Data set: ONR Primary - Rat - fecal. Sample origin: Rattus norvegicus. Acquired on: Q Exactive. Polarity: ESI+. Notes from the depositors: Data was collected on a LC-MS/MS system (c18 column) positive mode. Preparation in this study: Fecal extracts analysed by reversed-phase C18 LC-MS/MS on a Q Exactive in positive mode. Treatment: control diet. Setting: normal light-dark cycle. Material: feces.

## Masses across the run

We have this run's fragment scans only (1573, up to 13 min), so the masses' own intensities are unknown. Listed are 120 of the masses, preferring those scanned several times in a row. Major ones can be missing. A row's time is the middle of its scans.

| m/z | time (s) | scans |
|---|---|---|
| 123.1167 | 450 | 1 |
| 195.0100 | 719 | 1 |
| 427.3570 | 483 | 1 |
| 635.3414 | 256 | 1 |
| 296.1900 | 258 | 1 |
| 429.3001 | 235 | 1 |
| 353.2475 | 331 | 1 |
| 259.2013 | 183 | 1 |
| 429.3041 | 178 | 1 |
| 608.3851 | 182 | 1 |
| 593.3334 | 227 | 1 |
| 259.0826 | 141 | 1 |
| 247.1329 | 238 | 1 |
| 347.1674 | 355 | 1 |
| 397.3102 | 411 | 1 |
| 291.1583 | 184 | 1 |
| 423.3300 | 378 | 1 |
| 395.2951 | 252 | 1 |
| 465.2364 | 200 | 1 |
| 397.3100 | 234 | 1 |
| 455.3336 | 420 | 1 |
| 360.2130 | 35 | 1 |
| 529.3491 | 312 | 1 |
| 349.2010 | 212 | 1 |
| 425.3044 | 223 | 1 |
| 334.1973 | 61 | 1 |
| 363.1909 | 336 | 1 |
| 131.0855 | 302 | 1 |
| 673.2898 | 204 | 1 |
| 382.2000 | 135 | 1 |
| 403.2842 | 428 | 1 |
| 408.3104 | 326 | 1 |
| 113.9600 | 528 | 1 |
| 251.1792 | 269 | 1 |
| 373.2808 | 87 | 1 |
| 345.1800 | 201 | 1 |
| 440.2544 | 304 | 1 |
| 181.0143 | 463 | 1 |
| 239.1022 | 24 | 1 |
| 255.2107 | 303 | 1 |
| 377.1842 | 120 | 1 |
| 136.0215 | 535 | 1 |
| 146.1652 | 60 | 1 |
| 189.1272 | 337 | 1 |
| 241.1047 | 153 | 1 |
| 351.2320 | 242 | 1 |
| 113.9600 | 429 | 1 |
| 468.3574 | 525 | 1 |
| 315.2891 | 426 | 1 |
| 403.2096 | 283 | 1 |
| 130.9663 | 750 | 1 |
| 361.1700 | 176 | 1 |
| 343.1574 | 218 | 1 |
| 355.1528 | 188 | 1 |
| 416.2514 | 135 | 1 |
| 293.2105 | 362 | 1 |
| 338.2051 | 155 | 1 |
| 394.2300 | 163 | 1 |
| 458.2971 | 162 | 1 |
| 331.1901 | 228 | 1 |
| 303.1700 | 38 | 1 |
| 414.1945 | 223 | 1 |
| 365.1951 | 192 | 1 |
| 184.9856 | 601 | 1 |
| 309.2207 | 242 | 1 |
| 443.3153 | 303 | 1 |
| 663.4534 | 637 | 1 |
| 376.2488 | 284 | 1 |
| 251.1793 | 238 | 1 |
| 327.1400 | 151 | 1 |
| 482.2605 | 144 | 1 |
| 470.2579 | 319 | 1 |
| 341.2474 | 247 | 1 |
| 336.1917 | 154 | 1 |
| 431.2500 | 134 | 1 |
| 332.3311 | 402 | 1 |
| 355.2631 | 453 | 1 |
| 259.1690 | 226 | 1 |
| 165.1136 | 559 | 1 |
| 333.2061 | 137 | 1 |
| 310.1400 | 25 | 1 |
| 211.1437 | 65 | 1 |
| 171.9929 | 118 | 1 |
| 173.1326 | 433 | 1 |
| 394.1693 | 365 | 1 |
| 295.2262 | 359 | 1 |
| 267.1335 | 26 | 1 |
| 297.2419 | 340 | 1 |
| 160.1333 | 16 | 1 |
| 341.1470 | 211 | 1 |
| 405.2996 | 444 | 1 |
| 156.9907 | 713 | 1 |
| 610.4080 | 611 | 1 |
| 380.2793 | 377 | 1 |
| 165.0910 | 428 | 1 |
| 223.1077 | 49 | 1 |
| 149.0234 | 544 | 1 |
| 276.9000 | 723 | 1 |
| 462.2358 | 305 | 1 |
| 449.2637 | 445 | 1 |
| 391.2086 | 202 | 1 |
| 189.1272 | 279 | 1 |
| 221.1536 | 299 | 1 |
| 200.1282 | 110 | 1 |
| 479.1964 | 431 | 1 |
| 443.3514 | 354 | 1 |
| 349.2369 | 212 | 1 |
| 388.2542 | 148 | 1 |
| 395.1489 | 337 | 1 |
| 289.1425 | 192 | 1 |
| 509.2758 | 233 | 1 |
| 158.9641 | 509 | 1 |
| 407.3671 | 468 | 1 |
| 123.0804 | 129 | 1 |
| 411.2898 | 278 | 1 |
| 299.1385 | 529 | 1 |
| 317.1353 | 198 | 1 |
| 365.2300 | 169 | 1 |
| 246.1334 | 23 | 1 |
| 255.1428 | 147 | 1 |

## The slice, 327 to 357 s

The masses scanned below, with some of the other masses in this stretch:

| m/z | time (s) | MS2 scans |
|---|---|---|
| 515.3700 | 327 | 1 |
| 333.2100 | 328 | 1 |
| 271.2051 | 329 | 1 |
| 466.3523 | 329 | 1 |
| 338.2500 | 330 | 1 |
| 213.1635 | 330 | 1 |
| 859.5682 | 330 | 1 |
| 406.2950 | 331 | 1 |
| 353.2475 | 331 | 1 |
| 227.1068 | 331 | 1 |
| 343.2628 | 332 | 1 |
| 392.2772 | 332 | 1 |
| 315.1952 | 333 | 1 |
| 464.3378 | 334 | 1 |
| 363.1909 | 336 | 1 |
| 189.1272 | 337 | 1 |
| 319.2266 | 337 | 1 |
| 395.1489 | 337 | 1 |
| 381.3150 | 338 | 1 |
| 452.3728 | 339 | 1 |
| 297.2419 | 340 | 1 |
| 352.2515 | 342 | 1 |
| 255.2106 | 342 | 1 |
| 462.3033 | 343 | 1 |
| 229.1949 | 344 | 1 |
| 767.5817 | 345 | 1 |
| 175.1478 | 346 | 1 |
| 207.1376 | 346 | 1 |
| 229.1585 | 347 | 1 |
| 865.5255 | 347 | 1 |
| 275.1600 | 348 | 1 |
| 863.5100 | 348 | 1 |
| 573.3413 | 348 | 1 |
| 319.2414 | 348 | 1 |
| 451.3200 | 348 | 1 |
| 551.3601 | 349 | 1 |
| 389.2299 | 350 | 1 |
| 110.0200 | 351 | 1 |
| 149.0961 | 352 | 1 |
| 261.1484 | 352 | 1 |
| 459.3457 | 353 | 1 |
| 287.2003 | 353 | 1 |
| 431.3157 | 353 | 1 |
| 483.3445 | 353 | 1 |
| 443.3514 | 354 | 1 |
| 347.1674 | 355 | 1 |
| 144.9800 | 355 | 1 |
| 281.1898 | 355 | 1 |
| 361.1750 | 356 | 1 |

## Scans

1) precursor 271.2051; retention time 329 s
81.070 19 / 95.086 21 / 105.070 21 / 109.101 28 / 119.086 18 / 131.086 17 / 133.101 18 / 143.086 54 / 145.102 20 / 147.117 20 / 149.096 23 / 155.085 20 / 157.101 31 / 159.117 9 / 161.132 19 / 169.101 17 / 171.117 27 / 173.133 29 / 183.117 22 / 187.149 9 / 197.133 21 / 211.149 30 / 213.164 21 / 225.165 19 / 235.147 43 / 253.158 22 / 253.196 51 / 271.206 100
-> Composition C19H27O+; not identified further.
Peaks:
- 81.070: C6H9+
- 95.086: C7H11+
- 105.070: C8H9+
- 109.101: C8H13+
- 119.086: C9H11+
- 131.086: C10H11+
- 133.101: C10H13+
- 143.086: C11H11+
- 145.102: C11H13+
- 147.117: C11H15+
- 149.096: C10H13O+
- 155.085: C12H11+
- 157.101: C12H13+
- 159.117: C12H15+
- 161.132: C12H17+
- 169.101: C13H13+
- 171.117: C13H15+
- 173.133: C13H17+ loss of C6H10O
- 183.117: C14H15+ loss of C5H12O
- 187.149: C14H19+ loss of C5H8O
- 197.133: C15H17+ loss of C4H10O
- 211.149: C16H19+ loss of C3H8O
- 213.164: C16H21+ loss of C3H6O
- 225.165: C17H21+ loss of C2H6O
- 253.196: C19H25+ loss of H2O
- 271.206: C19H27O+ precursor

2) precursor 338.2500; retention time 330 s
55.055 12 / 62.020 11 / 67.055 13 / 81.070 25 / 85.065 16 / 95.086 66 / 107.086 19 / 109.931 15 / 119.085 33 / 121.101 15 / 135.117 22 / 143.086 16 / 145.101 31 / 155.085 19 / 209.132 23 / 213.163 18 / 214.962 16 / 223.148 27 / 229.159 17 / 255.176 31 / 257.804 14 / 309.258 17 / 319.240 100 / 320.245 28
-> Small ions: 143.086 C11H11+, 135.117 C10H15+, 121.101 C9H13+, 119.085 C9H11+, 107.086 C8H11+, 95.086 C7H11+, 85.065 C5H9O+, 81.070 C6H9+, 67.055 C5H7+, 55.055 C4H7+.

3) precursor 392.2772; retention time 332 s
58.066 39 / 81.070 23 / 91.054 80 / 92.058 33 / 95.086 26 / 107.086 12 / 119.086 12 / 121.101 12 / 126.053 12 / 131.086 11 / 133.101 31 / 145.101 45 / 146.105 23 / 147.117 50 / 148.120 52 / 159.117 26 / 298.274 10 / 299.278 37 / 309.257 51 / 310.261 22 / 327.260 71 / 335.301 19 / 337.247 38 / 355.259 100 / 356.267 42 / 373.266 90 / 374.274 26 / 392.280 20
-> Small ions: 159.117 C12H15+, 147.117 C11H15+, 145.101 C11H13+, 133.101 C10H13+, 131.086 C10H11+, 121.101 C9H13+, 119.086 C9H11+, 107.086 C8H11+, 95.086 C7H11+, 91.054 C7H7+, 81.070 C6H9+, 58.066 C3H8N+.

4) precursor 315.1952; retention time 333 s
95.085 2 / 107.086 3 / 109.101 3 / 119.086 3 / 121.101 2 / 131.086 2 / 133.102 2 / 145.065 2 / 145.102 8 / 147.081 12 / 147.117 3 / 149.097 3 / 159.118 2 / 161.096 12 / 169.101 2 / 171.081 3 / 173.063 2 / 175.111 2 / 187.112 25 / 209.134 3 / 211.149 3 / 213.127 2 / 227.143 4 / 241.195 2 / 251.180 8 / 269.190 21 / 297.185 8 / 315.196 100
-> Composition C20H27O3+; not identified further. Likely class: Prenol lipids.
Peaks:
- 95.085: C7H11+
- 107.086: C8H11+
- 109.101: C8H13+
- 119.086: C9H11+
- 121.101: C9H13+
- 131.086: C10H11+
- 133.102: C10H13+
- 145.065: C10H9O+
- 145.102: C11H13+
- 147.081: C10H11O+
- 147.117: C11H15+
- 149.097: C10H13O+
- 159.118: C12H15+
- 161.096: C11H13O+
- 169.101: C13H13+
- 171.081: C12H11O+
- 175.111: C12H15O+
- 187.112: C13H15O+
- 209.134: C16H17+
- 211.149: C16H19+
- 213.127: C15H17O+
- 227.143: C16H19O+ loss of C4H8O2
- 241.195: C18H25+ loss of C2H2O3
- 251.180: C19H23+ loss of CH2O2 + H2O
- 269.190: C19H25O+ loss of CH2O2
- 297.185: C20H25O2+ loss of H2O
- 315.196: C20H27O3+ precursor

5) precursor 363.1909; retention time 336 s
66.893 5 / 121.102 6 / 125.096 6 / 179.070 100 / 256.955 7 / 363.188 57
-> Small ions: 125.096 C8H13O+, 121.102 C9H13+.

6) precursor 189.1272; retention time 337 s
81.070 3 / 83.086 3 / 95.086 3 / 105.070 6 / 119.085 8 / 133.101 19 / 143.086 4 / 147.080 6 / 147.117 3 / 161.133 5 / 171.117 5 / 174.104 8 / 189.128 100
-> Composition C13H17O+; not identified further.
Peaks:
- 81.070: C6H9+
- 83.086: C6H11+
- 95.086: C7H11+ loss of C6H6O
- 105.070: C8H9+ loss of C5H8O
- 119.085: C9H11+ loss of C4H6O
- 133.101: C10H13+ loss of C3H4O
- 143.086: C11H11+ loss of C2H6O
- 147.080: C10H11O+ loss of C3H6
- 147.117: C11H15+ loss of C2H2O
- 161.133: C12H17+ loss of CO
- 171.117: C13H15+ loss of H2O
- 174.104: C12H14O+•
- 189.128: C13H17O+ precursor

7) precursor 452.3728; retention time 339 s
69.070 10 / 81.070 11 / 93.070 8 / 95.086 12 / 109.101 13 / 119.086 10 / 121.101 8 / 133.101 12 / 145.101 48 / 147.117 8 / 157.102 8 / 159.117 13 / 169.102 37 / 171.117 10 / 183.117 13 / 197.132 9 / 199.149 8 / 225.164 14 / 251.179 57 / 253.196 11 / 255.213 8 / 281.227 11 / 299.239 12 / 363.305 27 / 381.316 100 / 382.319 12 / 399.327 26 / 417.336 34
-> C27H50NO4+; most likely C27H46O4 as [M+NH4]+. No structure assigned. Likely class: Steroids and steroid derivatives.
Candidates for C27H46O4 [M+NH4]+, with the chance of each:
- 0.08 CC(CO)CCCC(C)C1CCC2C3C(O)C=C4CC(O)CCC4(C)C3CC(O)C12C
- 0.05 5-Cholestene-3beta,7alpha,12alpha,25-tetrol, CC(CCCC(C)(C)O)C1CCC2C3C(O)C=C4CC(O)CCC4(C)C3CC(O)C12C
- 0.87 not listed
Peaks:
- 69.070: C5H9+
- 81.070: C6H9+
- 93.070: C7H9+
- 95.086: C7H11+
- 109.101: C8H13+
- 119.086: C9H11+
- 121.101: C9H13+
- 133.101: C10H13+
- 145.101: C11H13+
- 147.117: C11H15+
- 157.102: C12H13+
- 159.117: C12H15+
- 169.102: C13H13+
- 171.117: C13H15+
- 183.117: C14H15+
- 197.132: C15H17+
- 199.149: C15H19+
- 225.164: C17H21+
- 363.305: C27H39+
- 381.316: C27H41O+
- 399.327: C27H43O2+ loss of 2 H2O + NH3
- 417.336: C27H45O3+ loss of H2O + NH3

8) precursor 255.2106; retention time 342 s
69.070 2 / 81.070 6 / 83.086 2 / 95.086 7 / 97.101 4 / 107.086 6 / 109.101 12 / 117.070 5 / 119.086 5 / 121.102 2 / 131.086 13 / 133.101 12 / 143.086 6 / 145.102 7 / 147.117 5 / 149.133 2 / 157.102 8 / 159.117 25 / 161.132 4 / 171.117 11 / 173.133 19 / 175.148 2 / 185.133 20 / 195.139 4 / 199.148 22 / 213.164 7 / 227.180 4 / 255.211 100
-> Composition C19H27+; not identified further.
Peaks:
- 69.070: C5H9+
- 81.070: C6H9+
- 83.086: C6H11+
- 95.086: C7H11+
- 97.101: C7H13+
- 107.086: C8H11+
- 109.101: C8H13+
- 117.070: C9H9+
- 119.086: C9H11+
- 121.102: C9H13+
- 131.086: C10H11+
- 133.101: C10H13+
- 143.086: C11H11+
- 145.102: C11H13+
- 147.117: C11H15+
- 149.133: C11H17+
- 157.102: C12H13+ loss of C7H14
- 159.117: C12H15+ loss of C7H12
- 161.132: C12H17+ loss of C7H10
- 171.117: C13H15+ loss of C6H12
- 173.133: C13H17+ loss of C6H10
- 175.148: C13H19+ loss of C6H8
- 185.133: C14H17+ loss of C5H10
- 199.148: C15H19+ loss of C4H8
- 213.164: C16H21+ loss of C3H6
- 227.180: C17H23+ loss of C2H4
- 255.211: C19H27+ precursor

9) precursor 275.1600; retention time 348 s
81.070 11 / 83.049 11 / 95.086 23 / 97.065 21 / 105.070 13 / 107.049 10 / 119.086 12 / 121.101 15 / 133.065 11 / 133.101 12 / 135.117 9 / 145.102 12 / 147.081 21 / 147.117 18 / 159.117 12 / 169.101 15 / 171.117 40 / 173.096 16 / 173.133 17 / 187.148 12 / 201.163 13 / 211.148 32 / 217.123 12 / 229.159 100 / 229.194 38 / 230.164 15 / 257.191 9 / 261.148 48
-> Small ions: 173.133 C13H17+, 159.117 C12H15+, 147.117 C11H15+, 145.102 C11H13+, 135.117 C10H15+, 133.101 C10H13+, 119.086 C9H11+, 107.049 C7H7O+, 105.070 C8H9+, 97.065 C6H9O+, 95.086 C7H11+, 83.049 C5H7O+, 81.070 C6H9+.

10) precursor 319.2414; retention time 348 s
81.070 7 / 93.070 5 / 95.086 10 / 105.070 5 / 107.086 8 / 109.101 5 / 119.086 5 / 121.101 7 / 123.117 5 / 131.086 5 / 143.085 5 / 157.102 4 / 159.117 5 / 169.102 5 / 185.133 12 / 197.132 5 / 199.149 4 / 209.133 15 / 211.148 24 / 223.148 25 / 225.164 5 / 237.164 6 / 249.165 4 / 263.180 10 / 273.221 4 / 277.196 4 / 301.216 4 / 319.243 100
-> Tentative composition C24H31+.
Peaks:
- 81.070: C6H9+
- 93.070: C7H9+
- 95.086: C7H11+
- 105.070: C8H9+
- 107.086: C8H11+
- 109.101: C8H13+
- 119.086: C9H11+
- 121.101: C9H13+
- 123.117: C9H15+
- 131.086: C10H11+
- 143.085: C11H11+
- 157.102: C12H13+
- 159.117: C12H15+
- 169.102: C13H13+
- 185.133: C14H17+
- 197.132: C15H17+
- 199.149: C15H19+
- 209.133: C16H17+
- 211.148: C16H19+
- 223.148: C17H19+ loss of C7H12
- 225.164: C17H21+ loss of C7H10
- 237.164: C18H21+ loss of C6H10
- 249.165: C19H21+ loss of C5H10
- 263.180: C20H23+ loss of C4H8
- 277.196: C21H25+ loss of C3H6
- 319.243: C24H31+ precursor

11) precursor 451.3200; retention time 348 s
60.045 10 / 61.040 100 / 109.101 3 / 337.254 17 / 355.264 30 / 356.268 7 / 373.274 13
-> Mass differences fit C6H6 to 373.274. Small ions: 60.045 C2H6NO+.

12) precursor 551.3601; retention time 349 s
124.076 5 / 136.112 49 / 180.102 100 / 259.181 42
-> Formula candidates: C30H52N2O5P+, score 0.77. The first would be C30H51N2O5P as [M+H]+. Under C30H52N2O5P+: fragments: 259.181 C16H23N2O+, 180.102 C10H14NO2+, 136.112 C9H14N+, 124.076 C7H10NO+.

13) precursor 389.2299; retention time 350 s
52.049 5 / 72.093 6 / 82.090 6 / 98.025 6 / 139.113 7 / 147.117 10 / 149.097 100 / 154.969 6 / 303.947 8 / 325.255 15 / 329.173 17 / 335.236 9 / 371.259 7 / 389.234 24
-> Tentative composition C21H34NaO5+. Another ion of the same compound would help confirm this.
Peaks:
- 139.113: C9H15O+
- 147.117: C11H15+
- 149.097: C10H13O+
- 329.173: C18H26NaO4+ loss of C3H8O
- 389.234: C21H34NaO5+ precursor

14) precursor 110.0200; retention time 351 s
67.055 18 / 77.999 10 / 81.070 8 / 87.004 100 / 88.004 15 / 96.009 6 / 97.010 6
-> No confident match or formula.

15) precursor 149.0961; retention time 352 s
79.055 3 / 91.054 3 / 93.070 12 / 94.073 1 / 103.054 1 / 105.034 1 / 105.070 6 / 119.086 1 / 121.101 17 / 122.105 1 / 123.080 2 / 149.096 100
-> Composition C10H13O+; not identified further.
Peaks:
- 79.055: C6H7+ loss of C4H6O
- 91.054: C7H7+ loss of C3H6O
- 93.070: C7H9+ loss of C3H4O
- 105.070: C8H9+ loss of C2H4O
- 119.086: C9H11+ loss of CH2O
- 121.101: C9H13+ loss of CO
- 123.080: C8H11O+ loss of C2H2
- 149.096: C10H13O+ precursor

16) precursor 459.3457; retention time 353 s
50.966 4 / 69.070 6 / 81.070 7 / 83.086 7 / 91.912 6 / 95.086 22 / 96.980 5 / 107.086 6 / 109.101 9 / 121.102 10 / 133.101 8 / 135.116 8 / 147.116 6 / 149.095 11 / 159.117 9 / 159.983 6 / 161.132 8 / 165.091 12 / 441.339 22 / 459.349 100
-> Composition C29H47O4+; not identified further. Likely class: Steroids and steroid derivatives.
Candidates for C29H46O4 [M+H]+, with the chance of each:
- 0.15 CC(C)CCCC(C)C1CCC2C3C(=O)C=C4CC(O)(CC(=O)O)CCC4(C)C3CCC12C
- 0.85 not listed
Peaks:
- 69.070: C5H9+
- 81.070: C6H9+
- 83.086: C6H11+
- 95.086: C7H11+
- 107.086: C8H11+
- 109.101: C8H13+
- 121.102: C9H13+
- 133.101: C10H13+
- 135.116: C10H15+
- 149.095: C10H13O+
- 159.117: C12H15+
- 161.132: C12H17+
- 165.091: C10H13O2+
- 459.349: C29H47O4+ precursor

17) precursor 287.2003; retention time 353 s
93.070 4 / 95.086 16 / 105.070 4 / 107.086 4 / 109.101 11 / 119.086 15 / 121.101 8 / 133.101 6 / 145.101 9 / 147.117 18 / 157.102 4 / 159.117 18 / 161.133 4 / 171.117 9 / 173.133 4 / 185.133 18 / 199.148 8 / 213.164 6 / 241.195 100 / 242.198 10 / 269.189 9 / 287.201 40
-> Composition C19H27O2+; not identified further.
Peaks:
- 95.086: C7H11+
- 107.086: C8H11+
- 109.101: C8H13+
- 119.086: C9H11+
- 121.101: C9H13+
- 133.101: C10H13+
- 145.101: C11H13+
- 147.117: C11H15+
- 157.102: C12H13+
- 159.117: C12H15+
- 171.117: C13H15+
- 173.133: C13H17+
- 185.133: C14H17+
- 199.148: C15H19+ loss of C4H8O2
- 213.164: C16H21+ loss of C3H6O2
- 241.195: C18H25+ loss of CH2O2
- 269.189: C19H25O+ loss of H2O
- 287.201: C19H27O2+ precursor

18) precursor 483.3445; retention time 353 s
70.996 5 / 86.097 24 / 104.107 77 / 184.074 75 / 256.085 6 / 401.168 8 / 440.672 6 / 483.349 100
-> Small ions: 104.107 C5H14NO+, 86.097 C5H12N+.

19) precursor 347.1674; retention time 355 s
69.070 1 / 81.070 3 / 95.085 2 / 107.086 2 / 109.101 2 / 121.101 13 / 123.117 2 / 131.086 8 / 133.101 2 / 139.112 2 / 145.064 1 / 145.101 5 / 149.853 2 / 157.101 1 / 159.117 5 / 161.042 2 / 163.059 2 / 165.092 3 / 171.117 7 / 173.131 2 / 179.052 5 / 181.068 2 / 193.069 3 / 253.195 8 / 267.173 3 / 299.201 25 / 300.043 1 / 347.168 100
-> Tentative composition C20H27O3S+.
Peaks:
- 69.070: C5H9+
- 81.070: C6H9+
- 95.085: C7H11+
- 107.086: C8H11+
- 109.101: C8H13+
- 121.101: C9H13+
- 123.117: C9H15+
- 131.086: C10H11+
- 133.101: C10H13+
- 139.112: C9H15O+
- 145.064: C10H9O+
- 145.101: C11H13+
- 157.101: C12H13+
- 159.117: C12H15+
- 161.042: C10H9S+
- 165.092: C10H13O2+
- 171.117: C13H15+
- 179.052: C10H11OS+
- 181.068: C10H13OS+
- 193.069: C11H13OS+
- 253.195: C19H25+ loss of CH2O3S
- 299.201: C20H27O2+ loss of OS
- 347.168: C20H27O3S+ precursor

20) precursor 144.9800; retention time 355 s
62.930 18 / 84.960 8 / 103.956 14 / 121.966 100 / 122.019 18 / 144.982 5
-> Likely inorganic or metal-containing ion.

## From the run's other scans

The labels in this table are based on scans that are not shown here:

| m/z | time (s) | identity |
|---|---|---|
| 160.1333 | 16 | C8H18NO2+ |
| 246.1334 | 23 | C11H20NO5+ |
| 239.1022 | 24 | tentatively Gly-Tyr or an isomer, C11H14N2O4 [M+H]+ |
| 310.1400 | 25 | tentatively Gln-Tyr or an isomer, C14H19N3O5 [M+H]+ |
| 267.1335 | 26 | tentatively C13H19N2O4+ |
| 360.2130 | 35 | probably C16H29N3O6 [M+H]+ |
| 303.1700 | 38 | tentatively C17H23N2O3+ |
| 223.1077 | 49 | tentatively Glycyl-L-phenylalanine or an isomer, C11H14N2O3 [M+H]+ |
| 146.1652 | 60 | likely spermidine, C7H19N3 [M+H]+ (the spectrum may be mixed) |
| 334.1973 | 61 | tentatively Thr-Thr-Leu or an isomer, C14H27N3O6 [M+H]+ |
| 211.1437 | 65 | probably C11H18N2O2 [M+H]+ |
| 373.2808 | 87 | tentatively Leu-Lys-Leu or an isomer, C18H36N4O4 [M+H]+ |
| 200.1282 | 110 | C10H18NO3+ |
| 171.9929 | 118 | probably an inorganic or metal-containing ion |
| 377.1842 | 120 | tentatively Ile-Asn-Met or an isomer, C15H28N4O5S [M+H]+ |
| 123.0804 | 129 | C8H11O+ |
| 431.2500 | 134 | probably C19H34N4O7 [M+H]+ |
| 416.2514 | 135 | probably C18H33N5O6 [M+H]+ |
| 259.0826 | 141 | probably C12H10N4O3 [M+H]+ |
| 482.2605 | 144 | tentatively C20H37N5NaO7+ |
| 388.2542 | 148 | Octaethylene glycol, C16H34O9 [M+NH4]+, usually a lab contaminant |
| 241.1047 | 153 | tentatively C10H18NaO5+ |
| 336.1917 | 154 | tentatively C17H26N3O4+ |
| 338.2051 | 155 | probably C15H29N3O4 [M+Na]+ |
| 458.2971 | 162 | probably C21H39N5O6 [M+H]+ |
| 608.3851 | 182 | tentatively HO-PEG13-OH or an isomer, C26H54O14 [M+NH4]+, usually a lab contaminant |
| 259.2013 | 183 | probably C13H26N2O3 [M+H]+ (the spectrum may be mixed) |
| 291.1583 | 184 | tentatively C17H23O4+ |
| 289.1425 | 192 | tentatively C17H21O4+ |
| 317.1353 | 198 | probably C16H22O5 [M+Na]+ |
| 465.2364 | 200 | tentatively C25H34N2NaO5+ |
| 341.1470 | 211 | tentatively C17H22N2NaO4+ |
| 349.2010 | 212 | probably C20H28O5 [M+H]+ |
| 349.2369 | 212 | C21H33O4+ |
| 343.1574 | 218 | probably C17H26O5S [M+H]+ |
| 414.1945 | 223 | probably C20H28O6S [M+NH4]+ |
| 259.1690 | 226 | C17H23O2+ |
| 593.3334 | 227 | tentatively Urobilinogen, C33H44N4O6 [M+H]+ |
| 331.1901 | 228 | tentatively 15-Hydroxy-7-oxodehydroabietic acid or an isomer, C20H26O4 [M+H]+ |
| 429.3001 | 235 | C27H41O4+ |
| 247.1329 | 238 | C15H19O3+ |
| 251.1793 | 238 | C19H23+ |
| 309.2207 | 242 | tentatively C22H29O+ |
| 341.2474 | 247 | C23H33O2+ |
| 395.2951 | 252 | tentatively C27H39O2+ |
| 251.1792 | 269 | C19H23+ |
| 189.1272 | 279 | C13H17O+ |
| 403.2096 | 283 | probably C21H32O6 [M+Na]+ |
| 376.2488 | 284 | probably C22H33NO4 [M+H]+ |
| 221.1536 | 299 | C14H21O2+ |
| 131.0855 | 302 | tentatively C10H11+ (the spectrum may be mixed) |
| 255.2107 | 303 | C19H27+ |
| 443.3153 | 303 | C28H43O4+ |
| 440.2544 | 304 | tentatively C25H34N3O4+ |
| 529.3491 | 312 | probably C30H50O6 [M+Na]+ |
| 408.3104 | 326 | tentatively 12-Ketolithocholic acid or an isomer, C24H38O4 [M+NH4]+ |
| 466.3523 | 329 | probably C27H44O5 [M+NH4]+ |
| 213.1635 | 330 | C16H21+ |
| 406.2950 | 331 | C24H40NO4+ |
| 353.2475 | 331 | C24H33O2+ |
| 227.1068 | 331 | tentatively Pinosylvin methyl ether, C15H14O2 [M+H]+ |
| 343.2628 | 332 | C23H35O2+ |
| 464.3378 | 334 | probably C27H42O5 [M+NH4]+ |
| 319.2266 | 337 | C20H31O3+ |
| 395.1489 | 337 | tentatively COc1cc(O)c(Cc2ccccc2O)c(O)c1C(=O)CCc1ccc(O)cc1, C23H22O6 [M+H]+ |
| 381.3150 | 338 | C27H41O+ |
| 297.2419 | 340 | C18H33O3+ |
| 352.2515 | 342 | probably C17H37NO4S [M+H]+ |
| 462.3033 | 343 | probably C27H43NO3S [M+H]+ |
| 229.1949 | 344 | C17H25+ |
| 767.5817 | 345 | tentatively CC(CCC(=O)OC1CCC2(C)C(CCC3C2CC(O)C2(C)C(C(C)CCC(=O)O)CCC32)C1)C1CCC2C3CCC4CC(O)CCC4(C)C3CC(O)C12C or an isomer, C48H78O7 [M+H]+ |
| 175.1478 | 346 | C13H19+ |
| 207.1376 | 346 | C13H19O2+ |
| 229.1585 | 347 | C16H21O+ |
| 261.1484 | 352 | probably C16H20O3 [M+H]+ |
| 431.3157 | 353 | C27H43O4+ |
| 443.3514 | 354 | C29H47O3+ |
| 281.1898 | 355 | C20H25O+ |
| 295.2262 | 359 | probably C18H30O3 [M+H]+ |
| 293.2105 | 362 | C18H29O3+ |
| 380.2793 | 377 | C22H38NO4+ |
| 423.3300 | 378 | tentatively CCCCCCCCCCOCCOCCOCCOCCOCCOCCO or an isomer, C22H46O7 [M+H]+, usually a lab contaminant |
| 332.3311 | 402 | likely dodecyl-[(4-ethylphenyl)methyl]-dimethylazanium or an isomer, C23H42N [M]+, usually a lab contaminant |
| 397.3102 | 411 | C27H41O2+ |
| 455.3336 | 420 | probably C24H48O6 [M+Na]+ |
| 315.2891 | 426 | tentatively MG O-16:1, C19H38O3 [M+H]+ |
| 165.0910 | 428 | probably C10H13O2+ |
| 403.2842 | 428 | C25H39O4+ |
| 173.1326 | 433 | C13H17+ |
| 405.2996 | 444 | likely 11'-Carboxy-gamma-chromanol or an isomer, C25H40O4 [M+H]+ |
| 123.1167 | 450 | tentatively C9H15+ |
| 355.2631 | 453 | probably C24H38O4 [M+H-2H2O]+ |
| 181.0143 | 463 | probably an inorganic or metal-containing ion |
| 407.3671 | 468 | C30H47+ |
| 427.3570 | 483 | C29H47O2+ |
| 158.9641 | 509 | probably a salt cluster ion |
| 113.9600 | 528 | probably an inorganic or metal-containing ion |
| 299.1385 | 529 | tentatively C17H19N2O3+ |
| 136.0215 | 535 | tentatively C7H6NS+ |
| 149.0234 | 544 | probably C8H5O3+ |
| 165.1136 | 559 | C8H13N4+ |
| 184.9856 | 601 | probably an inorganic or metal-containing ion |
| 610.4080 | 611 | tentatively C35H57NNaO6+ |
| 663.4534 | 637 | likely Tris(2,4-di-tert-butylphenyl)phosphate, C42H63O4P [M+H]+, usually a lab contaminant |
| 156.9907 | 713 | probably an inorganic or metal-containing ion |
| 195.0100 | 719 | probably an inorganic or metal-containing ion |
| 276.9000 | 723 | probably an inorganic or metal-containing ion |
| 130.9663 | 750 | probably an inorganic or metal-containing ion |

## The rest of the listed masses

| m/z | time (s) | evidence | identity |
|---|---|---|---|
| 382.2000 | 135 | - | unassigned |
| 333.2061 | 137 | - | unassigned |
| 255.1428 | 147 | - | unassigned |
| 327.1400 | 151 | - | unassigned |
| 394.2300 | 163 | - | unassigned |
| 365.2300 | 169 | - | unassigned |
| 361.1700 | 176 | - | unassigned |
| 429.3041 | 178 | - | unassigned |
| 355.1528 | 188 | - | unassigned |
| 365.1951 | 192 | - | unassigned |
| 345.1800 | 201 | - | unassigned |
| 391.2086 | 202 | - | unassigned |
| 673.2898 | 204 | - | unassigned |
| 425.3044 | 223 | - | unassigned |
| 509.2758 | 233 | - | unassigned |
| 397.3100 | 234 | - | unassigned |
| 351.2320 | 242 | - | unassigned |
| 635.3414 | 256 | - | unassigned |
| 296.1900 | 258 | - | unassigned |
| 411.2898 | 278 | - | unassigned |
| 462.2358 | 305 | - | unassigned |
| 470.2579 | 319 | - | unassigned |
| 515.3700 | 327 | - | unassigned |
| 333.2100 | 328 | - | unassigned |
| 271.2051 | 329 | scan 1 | C19H27O+ |
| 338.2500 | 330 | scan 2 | unassigned |
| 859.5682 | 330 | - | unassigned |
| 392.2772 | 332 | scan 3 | unassigned |
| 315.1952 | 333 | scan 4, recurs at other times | C20H27O3+ (perhaps background, or a peak's tail) |
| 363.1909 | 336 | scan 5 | unassigned |
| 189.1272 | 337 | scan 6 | C13H17O+ |
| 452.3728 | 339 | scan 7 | probably C27H46O4 [M+NH4]+ |
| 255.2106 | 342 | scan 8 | C19H27+ |
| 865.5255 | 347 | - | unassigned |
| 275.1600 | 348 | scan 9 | unassigned |
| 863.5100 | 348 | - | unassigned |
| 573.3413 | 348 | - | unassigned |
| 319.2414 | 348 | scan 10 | tentatively C24H31+ |
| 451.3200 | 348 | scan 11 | unassigned |
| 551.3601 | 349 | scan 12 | unassigned |
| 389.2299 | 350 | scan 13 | tentatively C21H34NaO5+ |
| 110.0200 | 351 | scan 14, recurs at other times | unassigned (perhaps background, or a peak's tail) |
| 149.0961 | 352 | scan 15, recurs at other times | C10H13O+ (perhaps background, or a peak's tail) |
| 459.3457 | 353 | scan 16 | C29H47O4+ |
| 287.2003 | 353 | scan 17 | C19H27O2+ |
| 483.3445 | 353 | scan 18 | unassigned |
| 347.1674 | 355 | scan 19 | tentatively C20H27O3S+ |
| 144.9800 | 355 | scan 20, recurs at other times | probably an inorganic or metal-containing ion (perhaps background, or a peak's tail) |
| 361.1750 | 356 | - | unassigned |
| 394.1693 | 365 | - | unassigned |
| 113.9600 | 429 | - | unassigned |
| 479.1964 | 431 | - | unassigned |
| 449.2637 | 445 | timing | probably [M+2Na-H]+ of the molecule that gives 405.2996 (likely 11'-Carboxy-gamma-chromanol or an isomer) |
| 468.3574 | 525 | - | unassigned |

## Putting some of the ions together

- At 444 s, 2 masses probably come from one molecule, likely 11'-Carboxy-gamma-chromanol or an isomer (C25H40O4): 405.2996 [M+H]+ and 449.2637 [M+2Na-H]+.